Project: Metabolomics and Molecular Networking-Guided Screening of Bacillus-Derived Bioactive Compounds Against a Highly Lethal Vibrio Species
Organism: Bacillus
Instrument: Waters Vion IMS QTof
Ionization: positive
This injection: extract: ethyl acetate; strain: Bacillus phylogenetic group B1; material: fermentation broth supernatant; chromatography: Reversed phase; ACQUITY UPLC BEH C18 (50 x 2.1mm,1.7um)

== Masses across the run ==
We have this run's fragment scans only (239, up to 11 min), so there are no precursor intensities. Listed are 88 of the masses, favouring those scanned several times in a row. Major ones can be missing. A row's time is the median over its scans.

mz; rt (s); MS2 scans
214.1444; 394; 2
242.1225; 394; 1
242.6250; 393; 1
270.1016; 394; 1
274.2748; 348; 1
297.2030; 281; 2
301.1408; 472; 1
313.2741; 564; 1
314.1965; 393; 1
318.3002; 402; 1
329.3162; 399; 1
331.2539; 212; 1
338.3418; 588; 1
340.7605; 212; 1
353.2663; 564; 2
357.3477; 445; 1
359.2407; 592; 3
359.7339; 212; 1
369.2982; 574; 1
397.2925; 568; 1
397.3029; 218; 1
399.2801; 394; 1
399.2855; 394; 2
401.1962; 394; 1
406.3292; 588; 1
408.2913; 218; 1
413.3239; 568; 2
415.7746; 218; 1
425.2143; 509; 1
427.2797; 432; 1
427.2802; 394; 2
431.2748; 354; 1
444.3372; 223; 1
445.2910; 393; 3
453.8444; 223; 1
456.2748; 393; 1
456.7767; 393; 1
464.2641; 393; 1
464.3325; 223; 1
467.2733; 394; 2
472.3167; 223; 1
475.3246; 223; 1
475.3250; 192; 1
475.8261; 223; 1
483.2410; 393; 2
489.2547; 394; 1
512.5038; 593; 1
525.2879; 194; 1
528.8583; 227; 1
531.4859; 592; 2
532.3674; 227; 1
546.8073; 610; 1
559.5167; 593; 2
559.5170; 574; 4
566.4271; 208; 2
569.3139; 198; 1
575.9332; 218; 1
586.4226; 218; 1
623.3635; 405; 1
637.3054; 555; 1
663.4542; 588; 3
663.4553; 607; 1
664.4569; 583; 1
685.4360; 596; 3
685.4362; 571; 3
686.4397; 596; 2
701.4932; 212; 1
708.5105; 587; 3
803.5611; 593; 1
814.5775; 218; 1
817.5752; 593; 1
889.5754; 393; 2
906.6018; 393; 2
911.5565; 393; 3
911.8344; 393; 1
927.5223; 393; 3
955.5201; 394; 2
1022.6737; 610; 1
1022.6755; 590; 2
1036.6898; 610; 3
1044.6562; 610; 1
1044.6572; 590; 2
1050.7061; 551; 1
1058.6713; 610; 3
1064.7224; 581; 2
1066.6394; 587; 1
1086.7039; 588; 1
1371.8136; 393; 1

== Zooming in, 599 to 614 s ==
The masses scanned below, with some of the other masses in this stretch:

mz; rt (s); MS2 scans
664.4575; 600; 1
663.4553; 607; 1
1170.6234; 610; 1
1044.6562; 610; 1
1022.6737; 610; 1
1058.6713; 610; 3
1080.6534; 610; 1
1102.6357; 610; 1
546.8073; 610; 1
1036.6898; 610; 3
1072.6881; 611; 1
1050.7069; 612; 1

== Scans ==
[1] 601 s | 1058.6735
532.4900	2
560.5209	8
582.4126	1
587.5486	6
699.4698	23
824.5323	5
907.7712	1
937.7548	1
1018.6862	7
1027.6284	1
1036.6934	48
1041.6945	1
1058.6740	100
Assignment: Tentative composition C53H93N7NaO13+.

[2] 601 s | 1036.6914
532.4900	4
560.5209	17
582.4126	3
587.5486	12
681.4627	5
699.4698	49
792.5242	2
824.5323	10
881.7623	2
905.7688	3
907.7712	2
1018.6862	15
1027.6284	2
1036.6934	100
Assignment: Tentative composition C53H94N7O13+. Likely class: Peptidomimetics.
Assigned peaks:
  681.4627 = C32H65N4O11+
  824.5323 = C37H74N7O13+
  1036.6934 = C53H94N7O13+ (precursor)

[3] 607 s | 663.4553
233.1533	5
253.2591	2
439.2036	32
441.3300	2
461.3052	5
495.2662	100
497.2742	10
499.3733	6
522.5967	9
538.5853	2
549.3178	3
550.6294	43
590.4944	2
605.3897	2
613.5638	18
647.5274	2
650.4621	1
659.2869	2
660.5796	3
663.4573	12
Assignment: C42H64O4P+; most likely C42H63O4P as [M+H]+. No structure assigned. This scan alone may not settle the call.
Structure candidates for C42H63O4P [M+H]+, most likely first:
  Tris(2,4-di-tert-butylphenyl)phosphate, CC(C)(C)c1ccc(OP(=O)(Oc2ccc(C(C)(C)C)cc2C(C)(C)C)Oc2ccc(C(C)(C)C)cc2C(C)(C)C)c(C(C)(C)C)c1 (0.14)
  none of these (0.86)
Assigned peaks:
  439.2036 = C26H32O4P+
  495.2662 = C30H40O4P+ (loss of C12H24)
  663.4573 = C42H64O4P+ (precursor)

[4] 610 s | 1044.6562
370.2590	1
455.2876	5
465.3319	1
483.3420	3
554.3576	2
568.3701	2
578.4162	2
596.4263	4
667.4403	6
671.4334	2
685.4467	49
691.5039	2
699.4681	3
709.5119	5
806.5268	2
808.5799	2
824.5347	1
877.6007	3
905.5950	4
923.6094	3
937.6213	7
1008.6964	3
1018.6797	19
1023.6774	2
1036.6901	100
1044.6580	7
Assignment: Tentative composition C52H91N7NaO13+. Much of the strong signal is not assigned to this ion.

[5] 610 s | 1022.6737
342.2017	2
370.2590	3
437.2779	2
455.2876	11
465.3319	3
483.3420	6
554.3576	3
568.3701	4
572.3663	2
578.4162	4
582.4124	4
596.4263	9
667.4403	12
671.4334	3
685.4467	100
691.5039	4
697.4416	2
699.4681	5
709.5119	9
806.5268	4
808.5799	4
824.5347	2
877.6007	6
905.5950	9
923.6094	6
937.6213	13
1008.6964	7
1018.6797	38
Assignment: Likely Surfactin B, CC(C)CCCCCCCCC1CC(=O)NC(CCC(=O)O)C(=O)NC(CC(C)C)C(=O)NC(CC(C)C)C(=O)NC(C(C)C)C(=O)NC(CC(=O)O)C(=O)NC(CC(C)C)C(=O)NC(CC(C)C)C(=O)O1 or a close isomer (C52H91N7O13, [M+H]+). Likely class: Peptidomimetics.
Assigned peaks:
  937.6213 = C48H85N6O12+ (loss of C4H7NO)

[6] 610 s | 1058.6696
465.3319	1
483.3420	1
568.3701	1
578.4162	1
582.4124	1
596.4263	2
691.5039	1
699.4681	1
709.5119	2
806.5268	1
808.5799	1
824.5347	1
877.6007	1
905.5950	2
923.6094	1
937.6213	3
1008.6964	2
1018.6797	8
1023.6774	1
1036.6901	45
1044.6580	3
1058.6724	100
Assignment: Tentative composition C53H93N7NaO13+.

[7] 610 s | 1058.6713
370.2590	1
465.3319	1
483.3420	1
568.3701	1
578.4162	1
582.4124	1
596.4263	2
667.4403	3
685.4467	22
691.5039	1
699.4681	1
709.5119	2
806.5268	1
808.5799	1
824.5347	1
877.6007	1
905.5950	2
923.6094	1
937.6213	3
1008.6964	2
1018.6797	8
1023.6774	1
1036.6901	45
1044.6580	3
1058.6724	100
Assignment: Tentative composition C53H93N7NaO13+.

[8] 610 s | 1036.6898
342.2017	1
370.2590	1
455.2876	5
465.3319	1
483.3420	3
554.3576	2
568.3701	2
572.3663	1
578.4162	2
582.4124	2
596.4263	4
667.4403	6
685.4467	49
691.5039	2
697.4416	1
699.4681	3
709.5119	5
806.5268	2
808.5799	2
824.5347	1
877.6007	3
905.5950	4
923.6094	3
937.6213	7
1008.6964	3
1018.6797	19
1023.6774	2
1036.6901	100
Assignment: The ion is C53H94N7O13+. Likely class: Peptidomimetics.
Assigned peaks:
  937.6213 = C48H85N6O12+ (loss of C5H9NO)
  1008.6964 = C52H94N7O12+ (loss of CO)
  1018.6797 = C53H92N7O12+ (loss of H2O)
  1036.6901 = C53H94N7O13+ (precursor)

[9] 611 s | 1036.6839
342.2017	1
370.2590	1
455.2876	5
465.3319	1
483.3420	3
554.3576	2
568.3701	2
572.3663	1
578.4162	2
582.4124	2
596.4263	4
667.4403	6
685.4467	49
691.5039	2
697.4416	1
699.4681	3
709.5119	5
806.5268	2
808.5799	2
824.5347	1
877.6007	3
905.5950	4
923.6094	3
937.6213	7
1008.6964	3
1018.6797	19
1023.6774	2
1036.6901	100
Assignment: The ion is C53H94N7O13+. Likely class: Peptidomimetics.
Assigned peaks:
  937.6213 = C48H85N6O12+ (loss of C5H9NO)
  1008.6964 = C52H94N7O12+ (loss of CO)
  1018.6797 = C53H92N7O12+ (loss of H2O)
  1036.6901 = C53H94N7O13+ (precursor)

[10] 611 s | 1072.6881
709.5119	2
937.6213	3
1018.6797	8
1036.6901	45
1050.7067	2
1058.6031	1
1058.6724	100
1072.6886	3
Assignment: Tentative composition C54H95N7NaO13+.
Assigned peaks:
  1058.6724 = C53H93N7NaO13+ (loss of CH2)
  1072.6886 = C54H95N7NaO13+ (precursor)

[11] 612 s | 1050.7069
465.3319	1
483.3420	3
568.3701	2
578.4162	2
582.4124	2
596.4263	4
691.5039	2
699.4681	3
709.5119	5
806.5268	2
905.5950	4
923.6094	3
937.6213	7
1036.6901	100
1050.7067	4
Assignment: Tentative composition C54H96N7O13+. This scan alone may not settle the call.
Assigned peaks:
  1036.6901 = C53H94N7O13+ (loss of CH2)
  1050.7067 = C54H96N7O13+ (precursor)

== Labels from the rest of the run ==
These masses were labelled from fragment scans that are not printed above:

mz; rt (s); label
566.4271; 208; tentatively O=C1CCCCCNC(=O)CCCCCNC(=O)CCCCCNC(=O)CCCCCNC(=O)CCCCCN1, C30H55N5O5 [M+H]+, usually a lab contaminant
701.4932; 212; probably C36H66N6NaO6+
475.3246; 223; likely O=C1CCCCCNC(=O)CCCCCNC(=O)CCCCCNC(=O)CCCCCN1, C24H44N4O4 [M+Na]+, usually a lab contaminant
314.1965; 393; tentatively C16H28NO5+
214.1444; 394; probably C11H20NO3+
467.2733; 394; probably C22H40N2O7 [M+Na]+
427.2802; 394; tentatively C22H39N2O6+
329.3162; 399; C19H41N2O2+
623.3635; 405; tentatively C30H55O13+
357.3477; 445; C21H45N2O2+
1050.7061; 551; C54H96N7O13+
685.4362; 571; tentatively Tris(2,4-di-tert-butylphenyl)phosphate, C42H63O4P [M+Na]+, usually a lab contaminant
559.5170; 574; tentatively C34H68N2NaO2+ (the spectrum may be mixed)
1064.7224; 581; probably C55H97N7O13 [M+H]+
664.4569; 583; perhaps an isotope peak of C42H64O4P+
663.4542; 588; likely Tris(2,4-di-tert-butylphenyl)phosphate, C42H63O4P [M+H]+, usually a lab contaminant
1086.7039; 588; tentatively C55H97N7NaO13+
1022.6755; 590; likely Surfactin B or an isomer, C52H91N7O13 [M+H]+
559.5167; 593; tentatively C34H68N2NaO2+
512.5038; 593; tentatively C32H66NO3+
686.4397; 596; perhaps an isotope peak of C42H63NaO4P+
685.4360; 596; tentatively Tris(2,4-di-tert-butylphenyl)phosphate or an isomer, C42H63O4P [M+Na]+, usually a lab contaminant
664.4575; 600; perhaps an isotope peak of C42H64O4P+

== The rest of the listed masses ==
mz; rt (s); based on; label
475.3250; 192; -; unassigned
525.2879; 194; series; probably an ethoxylated polymer, one of a series 44.026 Da apart in neutral mass
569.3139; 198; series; probably an ethoxylated polymer, one of a series 44.026 Da apart in neutral mass
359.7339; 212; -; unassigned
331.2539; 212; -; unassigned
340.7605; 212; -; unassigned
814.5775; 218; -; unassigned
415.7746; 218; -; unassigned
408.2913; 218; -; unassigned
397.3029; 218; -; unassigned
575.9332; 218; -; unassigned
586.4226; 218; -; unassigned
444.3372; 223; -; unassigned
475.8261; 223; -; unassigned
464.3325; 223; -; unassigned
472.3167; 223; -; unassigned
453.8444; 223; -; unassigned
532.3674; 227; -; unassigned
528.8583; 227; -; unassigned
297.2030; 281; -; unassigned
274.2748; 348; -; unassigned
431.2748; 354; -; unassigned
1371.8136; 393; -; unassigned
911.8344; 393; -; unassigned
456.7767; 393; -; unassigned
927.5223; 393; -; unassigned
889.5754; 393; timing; probably [2M+H]+ of the molecule that gives 467.2733 (C22H40N2O7)
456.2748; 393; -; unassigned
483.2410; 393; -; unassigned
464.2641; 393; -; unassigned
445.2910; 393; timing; probably [M+H]+ of the molecule that gives 467.2733 (C22H40N2O7)
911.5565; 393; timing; probably [2M+Na]+ of the molecule that gives 467.2733 (C22H40N2O7)
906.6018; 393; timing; probably [2M+NH4]+ of the molecule that gives 467.2733 (C22H40N2O7)
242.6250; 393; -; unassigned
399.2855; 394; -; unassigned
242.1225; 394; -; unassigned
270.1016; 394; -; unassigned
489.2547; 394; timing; probably [M+2Na-H]+ of the molecule that gives 467.2733 (C22H40N2O7)
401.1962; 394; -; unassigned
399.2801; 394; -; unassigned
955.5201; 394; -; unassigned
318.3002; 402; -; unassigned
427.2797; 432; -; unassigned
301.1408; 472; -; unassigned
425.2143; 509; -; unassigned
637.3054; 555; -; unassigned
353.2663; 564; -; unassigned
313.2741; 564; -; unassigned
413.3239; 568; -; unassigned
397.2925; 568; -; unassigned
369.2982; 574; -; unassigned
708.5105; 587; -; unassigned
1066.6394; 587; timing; probably [M+2Na-H]+ of the molecule that gives 1022.6755 (likely Surfactin B or an isomer)
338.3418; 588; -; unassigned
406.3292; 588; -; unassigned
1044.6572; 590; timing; probably [M+Na]+ of the molecule that gives 1022.6755 (likely Surfactin B or an isomer)
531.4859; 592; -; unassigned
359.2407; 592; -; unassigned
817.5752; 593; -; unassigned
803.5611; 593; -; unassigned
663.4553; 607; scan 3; probably C42H63O4P [M+H]+
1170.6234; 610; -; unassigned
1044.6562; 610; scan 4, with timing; probably [M+Na]+ of the molecule that gives 1022.6737 (likely Surfactin B or an isomer)
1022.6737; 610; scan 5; likely Surfactin B or an isomer, C52H91N7O13 [M+H]+
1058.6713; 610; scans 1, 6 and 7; tentatively C53H93N7NaO13+
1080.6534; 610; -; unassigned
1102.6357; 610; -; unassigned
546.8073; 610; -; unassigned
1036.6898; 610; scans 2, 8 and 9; tentatively C53H94N7O13+
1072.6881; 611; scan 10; tentatively C54H95N7NaO13+
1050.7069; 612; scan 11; tentatively C54H96N7O13+

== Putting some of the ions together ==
- At 394 s, 6 masses probably come from one molecule, C22H40N2O7: 467.2733 [M+Na]+, 445.2910 [M+H]+, 489.2547 [M+2Na-H]+, 889.5754 [2M+H]+, 911.5565 [2M+Na]+ and 906.6018 [2M+NH4]+.
- At 590 s, 3 masses probably come from one molecule, likely Surfactin B or an isomer (C52H91N7O13): 1022.6755 [M+H]+, 1044.6572 [M+Na]+ and 1066.6394 [M+2Na-H]+.
- At 610 s, 2 masses probably come from one molecule, likely Surfactin B or an isomer (C52H91N7O13): 1022.6737 [M+H]+ and 1044.6562 [M+Na]+.